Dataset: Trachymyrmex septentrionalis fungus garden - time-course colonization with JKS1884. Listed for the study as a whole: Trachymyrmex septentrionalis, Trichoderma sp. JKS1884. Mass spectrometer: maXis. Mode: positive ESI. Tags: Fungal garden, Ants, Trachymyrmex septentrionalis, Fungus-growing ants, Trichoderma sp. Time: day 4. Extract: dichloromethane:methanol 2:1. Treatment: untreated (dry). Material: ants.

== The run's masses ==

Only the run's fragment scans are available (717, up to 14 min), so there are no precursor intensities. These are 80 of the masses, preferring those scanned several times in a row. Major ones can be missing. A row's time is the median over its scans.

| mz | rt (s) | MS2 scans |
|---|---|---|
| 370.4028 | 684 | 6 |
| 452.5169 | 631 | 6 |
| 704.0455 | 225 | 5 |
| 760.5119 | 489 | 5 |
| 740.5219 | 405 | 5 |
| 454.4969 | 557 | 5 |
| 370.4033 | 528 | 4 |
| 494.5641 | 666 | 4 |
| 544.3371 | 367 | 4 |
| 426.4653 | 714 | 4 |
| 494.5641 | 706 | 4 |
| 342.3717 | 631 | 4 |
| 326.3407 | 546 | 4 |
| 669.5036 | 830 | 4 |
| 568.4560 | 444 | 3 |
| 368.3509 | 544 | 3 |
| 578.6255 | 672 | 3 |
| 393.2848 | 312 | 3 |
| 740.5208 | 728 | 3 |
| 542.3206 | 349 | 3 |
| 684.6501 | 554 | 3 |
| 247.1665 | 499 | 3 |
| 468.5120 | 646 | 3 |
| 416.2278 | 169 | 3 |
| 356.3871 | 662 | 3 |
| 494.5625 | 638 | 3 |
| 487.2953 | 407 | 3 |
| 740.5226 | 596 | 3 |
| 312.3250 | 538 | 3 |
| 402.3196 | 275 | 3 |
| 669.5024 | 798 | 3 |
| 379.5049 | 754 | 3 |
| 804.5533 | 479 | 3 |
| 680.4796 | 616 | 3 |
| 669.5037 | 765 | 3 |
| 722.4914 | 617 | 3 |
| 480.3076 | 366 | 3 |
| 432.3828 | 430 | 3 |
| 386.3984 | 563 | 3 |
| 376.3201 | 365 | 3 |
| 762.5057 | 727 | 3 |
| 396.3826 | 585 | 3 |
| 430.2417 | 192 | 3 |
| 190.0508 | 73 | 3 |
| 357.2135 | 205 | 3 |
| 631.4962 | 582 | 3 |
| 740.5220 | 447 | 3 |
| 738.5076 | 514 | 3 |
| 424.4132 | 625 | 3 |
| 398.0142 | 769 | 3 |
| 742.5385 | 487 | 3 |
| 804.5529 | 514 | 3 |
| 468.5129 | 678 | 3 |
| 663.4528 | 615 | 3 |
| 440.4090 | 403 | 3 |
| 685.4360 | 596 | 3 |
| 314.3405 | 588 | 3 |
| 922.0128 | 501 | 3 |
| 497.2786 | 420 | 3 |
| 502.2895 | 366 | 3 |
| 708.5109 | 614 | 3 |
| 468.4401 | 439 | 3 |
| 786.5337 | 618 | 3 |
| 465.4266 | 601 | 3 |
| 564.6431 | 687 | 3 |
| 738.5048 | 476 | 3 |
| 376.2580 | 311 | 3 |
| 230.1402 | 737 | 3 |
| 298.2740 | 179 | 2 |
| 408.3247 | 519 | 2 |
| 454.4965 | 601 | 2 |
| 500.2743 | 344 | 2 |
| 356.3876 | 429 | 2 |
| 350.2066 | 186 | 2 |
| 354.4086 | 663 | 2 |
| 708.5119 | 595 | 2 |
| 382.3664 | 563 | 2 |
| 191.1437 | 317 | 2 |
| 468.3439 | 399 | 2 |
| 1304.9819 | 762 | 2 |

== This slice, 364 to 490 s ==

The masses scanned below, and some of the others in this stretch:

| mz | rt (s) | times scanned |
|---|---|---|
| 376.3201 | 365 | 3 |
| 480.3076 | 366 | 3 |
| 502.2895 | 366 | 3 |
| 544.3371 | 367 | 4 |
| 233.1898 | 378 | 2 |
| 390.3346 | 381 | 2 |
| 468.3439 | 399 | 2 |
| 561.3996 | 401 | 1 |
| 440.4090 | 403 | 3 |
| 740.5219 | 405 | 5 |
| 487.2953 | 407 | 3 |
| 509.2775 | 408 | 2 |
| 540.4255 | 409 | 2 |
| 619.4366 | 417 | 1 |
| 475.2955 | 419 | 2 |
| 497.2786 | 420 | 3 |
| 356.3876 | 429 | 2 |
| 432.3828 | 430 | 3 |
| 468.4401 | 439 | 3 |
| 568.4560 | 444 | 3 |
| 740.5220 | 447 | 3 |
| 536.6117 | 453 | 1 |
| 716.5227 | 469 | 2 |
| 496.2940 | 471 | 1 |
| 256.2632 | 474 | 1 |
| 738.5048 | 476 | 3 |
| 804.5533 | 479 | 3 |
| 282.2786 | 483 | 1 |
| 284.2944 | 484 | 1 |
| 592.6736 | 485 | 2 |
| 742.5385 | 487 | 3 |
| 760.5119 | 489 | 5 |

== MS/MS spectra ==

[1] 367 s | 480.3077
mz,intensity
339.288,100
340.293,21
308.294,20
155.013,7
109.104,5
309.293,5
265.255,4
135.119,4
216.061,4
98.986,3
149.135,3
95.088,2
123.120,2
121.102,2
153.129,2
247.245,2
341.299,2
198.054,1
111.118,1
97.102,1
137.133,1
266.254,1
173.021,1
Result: Level 3: LPE 18:1 | C23H46NO7P | [M+H]+.
Annotated peaks: 265.255 C18H33O+

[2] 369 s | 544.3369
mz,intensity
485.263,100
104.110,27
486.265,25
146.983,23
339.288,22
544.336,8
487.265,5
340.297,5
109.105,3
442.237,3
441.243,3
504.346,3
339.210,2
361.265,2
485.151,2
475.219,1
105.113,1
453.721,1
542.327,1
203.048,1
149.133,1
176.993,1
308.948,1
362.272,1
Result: Ion C26H52NNaO7P+, likely [M+Na]+ of C26H52NO7P; structure open.
Annotated peaks: 146.983 C2H5NaO4P+; 339.288 C19H40NaO3+; 485.263 C23H43NaO7P+ (loss of C3H9N); 544.336 C26H52NNaO7P+ (precursor)

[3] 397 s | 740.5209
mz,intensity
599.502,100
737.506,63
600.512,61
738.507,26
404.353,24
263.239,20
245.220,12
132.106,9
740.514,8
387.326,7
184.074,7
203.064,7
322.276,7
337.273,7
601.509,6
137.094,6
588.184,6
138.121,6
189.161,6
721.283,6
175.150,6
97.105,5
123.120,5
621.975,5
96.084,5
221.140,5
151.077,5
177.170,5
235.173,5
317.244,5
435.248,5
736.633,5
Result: Composition C41H75NO8P+; not identified further. Likely class: Glycerophospholipids.
Annotated peaks: 151.077 C9H11O2+; 175.150 C13H19+; 184.074 C5H15NO4P+; 263.239 C18H31O+; 322.276 C20H36NO2+; 387.326 C26H43O2+; 404.353 C26H46NO2+; 600.512 C35H71NO4P+

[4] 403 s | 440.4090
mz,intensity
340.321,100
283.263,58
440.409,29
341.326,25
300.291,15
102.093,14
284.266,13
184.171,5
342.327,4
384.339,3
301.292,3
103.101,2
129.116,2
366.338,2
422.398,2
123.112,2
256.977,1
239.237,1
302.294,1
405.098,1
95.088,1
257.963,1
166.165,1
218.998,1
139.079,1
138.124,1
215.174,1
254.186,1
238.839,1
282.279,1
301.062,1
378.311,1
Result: Ion C27H54NO3+, likely [M+H]+ of C27H53NO3; structure open.
Annotated peaks: 184.171 C11H22NO+; 283.263 C18H35O2+; 300.291 C18H38NO2+; 340.321 C21H42NO2+; 440.409 C27H54NO3+ (precursor)
Chance of each structure for C27H53NO3 [M+H]+: CCCCCCCCCCCCCCCC(=O)OCCN1C(C)(C)CC(O)CC1(C)C (in silico) (0.20); something else (0.80)

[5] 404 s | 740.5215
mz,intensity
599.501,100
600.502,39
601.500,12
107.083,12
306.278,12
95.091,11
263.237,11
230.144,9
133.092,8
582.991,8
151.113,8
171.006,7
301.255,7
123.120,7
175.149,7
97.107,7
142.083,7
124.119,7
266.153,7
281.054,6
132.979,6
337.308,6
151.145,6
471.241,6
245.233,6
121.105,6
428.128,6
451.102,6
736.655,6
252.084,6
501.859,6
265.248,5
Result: Level 3: PE 36:4 | C41H74NO8P | [M+H]+.
Annotated peaks: 151.113 C10H15O+; 171.006 C3H8O6P+; 175.149 C13H19+; 252.084 C19H10N+; 263.237 C18H31O+; 266.153 C11H25NO4P+; 301.255 C21H33O+; 601.500 C35H70O5P+

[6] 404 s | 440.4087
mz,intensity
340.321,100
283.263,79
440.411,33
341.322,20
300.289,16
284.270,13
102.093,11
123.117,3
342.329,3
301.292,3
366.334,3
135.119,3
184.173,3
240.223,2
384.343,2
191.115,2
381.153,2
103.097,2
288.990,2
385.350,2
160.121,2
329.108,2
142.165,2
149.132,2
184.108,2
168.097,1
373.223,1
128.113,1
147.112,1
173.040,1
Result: Ion C27H54NO3+, likely [M+H]+ of C27H53NO3; structure open.
Annotated peaks: 102.093 C5H12NO+; 283.263 C18H35O2+; 300.289 C18H38NO2+; 340.321 C21H42NO2+; 440.411 C27H54NO3+ (precursor)
Chance of each structure for C27H53NO3 [M+H]+: CCCCCCCCCCCCCCCC(=O)OCCN1C(C)(C)CC(O)CC1(C)C (in silico) (0.20); something else (0.80)

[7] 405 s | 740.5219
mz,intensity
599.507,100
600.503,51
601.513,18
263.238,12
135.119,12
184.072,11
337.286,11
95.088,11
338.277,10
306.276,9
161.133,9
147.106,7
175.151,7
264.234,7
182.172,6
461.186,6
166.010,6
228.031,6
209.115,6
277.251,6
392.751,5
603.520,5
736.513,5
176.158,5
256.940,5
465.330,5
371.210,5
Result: Composition C41H75NO8P+; not identified further. Likely class: Glycerophospholipids.
Annotated peaks: 161.133 C12H17+; 263.238 C18H31O+; 264.234 C17H30NO+; 599.507 C39H67O4+; 600.503 C38H66NO4+

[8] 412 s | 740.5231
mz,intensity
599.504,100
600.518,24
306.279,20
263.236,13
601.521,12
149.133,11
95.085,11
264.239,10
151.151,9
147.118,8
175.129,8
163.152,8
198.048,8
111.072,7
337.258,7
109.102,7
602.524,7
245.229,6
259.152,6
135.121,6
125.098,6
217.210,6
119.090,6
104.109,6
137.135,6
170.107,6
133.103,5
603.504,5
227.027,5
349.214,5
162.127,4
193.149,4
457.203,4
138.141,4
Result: Level 3: PE 36:4 | C41H74NO8P | [M+H]+.
Annotated peaks: 95.085 C7H11+; 109.102 C8H13+; 133.103 C10H13+; 147.118 C11H15+; 149.133 C11H17+; 245.229 C18H29+; 306.279 C20H36NO+; 349.214 C17H34O5P+; 457.203 C22H34O8P+; 599.504 C39H67O4+; 600.518 C35H71NO4P+; 601.521 C39H69O4+; 603.504 C38H67O5+

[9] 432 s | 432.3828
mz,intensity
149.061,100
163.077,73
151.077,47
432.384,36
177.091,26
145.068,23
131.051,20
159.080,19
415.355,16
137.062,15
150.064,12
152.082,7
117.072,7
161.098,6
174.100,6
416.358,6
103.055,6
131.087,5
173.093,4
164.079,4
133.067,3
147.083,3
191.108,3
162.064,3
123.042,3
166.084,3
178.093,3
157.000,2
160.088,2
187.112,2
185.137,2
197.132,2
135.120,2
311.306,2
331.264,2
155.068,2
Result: Composition C28H50NO2+; not identified further. Likely class: Carboxylic acids and derivatives.
Annotated peaks: 103.055 C8H7+; 131.051 C9H7O+; 131.087 C10H11+; 149.061 C9H9O2+; 151.077 C9H11O2+; 159.080 C11H11O+; 163.077 C10H11O2+; 177.091 C11H13O2+; 432.384 C28H50NO2+ (precursor)

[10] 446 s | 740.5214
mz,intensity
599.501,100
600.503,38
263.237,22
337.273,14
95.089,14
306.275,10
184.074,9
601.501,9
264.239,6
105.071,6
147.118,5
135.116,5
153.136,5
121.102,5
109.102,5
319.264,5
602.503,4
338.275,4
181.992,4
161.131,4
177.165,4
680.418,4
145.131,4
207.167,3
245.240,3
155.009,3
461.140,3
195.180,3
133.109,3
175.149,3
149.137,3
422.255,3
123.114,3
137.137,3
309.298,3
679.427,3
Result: Composition C41H75NO8P+; not identified further. Likely class: Glycerophospholipids.
Annotated peaks: 105.071 C8H9+; 109.102 C8H13+; 121.102 C9H13+; 147.118 C11H15+; 184.074 C5H15NO4P+; 263.237 C18H31O+; 319.264 C21H35O2+; 337.273 C21H37O3+; 601.501 C35H70O5P+

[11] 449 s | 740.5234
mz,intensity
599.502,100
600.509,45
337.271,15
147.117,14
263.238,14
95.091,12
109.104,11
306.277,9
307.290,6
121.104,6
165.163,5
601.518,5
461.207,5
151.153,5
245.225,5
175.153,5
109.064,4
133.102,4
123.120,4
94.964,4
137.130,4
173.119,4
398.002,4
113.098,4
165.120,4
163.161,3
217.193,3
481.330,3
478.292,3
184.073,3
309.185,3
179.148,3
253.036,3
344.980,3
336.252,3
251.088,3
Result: phosphatidylethanolamine; PE 36:4; C41H74NO8P; [M+H]+. Sum composition; the individual chains are not resolved.
Annotated peaks: 133.102 C10H13+; 147.117 C11H15+; 263.238 C18H31O+; 601.518 C39H69O4+

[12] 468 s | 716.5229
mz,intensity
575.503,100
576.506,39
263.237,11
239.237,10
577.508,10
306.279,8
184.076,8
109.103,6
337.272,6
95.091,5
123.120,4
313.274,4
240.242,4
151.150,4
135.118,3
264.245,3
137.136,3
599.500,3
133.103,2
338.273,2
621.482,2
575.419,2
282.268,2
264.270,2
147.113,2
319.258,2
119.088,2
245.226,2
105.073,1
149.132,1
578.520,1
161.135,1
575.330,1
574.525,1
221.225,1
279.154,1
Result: Composition C39H75NO8P+; not identified further.
Annotated peaks: 184.076 C12H10NO+; 239.237 C16H31O+; 263.237 C18H31O+; 306.279 C20H36NO+; 575.503 C37H67O4+

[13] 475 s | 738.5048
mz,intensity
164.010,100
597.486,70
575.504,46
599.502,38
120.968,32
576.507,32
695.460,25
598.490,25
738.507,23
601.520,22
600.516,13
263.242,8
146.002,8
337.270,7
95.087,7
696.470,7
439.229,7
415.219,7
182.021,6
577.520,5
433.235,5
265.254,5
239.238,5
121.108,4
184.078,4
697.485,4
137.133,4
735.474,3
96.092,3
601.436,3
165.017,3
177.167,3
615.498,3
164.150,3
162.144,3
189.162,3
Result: Ion C39H74NNaO8P+, likely [M+Na]+ of C39H74NO8P; structure open.
Annotated peaks: 146.002 C4H5NO3P+; 164.010 C2H8NNaO4P+; 182.021 C2H10NNaO5P+; 239.238 C16H31O+; 265.254 C18H33O+; 597.486 C37H66NaO4+; 599.502 C37H68NaO4+; 601.520 C37H70NaO4+; 738.507 C39H74NNaO8P+ (precursor)

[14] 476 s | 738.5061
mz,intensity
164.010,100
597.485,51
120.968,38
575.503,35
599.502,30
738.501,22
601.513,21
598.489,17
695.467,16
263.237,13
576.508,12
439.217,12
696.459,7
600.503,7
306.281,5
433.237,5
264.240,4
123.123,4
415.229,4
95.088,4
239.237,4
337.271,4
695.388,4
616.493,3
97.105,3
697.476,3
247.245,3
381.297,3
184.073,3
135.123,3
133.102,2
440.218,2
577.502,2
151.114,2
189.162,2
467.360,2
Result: Ion C39H74NNaO8P+, likely [M+Na]+ of C39H74NO8P; structure open.
Annotated peaks: 120.968 C2H2O4P+; 164.010 C2H8NNaO4P+; 306.281 C20H36NO+; 415.229 C21H36O6P+; 597.485 C37H66NaO4+; 599.502 C37H68NaO4+; 695.467 C37H69NaO8P+ (loss of C2H5N); 696.459 C36H68NNaO8P+ (loss of C3H6); 738.501 C39H74NNaO8P+ (precursor)

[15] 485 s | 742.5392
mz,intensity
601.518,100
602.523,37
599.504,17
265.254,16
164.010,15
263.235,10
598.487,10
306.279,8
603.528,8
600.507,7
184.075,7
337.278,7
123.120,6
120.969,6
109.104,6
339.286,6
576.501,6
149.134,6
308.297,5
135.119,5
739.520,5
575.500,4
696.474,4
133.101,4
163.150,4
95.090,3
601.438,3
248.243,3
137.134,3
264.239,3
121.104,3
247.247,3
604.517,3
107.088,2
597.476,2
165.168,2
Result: Composition C41H77NO8P+; not identified further.
Annotated peaks: 120.969 C2H2O4P+; 149.134 C11H17+; 184.075 C5H15NO4P+; 265.254 C18H33O+; 306.279 C20H36NO+; 308.297 C20H38NO+; 576.501 C36H66NO4+; 599.504 C39H67O4+; 601.518 C39H69O4+

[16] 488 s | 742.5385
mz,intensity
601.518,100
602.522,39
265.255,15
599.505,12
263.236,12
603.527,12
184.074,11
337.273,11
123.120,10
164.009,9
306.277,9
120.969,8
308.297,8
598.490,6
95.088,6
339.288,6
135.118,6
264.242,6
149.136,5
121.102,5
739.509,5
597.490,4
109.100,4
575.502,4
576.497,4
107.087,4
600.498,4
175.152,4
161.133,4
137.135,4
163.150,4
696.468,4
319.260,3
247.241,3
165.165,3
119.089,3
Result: Composition C41H77NO8P+; not identified further.
Annotated peaks: 107.087 C8H11+; 120.969 C2H2O4P+; 121.102 C9H13+; 135.118 C10H15+; 184.074 C5H15NO4P+; 265.255 C18H33O+; 308.297 C20H38NO+; 337.273 C21H37O3+; 599.505 C39H67O4+; 601.518 C39H69O4+

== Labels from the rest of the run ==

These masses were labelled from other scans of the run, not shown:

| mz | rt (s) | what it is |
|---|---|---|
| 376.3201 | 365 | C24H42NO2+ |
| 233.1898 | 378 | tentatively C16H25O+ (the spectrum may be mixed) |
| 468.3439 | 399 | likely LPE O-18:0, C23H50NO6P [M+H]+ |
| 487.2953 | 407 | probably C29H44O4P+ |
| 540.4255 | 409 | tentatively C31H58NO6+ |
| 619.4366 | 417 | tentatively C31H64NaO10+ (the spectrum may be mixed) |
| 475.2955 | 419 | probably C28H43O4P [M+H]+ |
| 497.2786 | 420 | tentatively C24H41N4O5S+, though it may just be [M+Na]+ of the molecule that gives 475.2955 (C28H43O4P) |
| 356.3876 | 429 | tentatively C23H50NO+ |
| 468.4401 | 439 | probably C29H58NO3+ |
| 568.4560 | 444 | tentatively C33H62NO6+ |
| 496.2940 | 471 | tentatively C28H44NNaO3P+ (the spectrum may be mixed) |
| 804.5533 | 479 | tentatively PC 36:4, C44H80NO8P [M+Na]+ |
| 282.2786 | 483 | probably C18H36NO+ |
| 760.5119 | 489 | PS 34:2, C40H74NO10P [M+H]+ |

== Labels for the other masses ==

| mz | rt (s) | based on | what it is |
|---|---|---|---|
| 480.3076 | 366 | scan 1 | LPE 18:1, C23H46NO7P [M+H]+ |
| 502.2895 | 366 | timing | probably [M+Na]+ of the molecule that gives 480.3076 (LPE 18:1) |
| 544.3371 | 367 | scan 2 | probably C26H52NO7P [M+Na]+ |
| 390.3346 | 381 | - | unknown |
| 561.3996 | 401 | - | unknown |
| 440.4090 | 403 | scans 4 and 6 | probably C27H53NO3 [M+H]+ |
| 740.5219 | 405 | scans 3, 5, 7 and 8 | PE 36:4, C41H74NO8P [M+H]+ |
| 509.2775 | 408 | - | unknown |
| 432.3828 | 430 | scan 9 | C28H50NO2+ |
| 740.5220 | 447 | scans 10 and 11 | PE 36:4, C41H74NO8P [M+H]+ |
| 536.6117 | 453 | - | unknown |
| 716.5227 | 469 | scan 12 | C39H75NO8P+ |
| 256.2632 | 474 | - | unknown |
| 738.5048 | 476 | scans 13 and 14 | probably C39H74NO8P [M+Na]+ |
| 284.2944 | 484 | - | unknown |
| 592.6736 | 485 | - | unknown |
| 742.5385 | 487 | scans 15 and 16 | C41H77NO8P+ |

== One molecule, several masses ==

- At 366 s, 2 masses probably come from one molecule, LPE 18:1 (C23H46NO7P): 480.3076 [M+H]+ and 502.2895 [M+Na]+.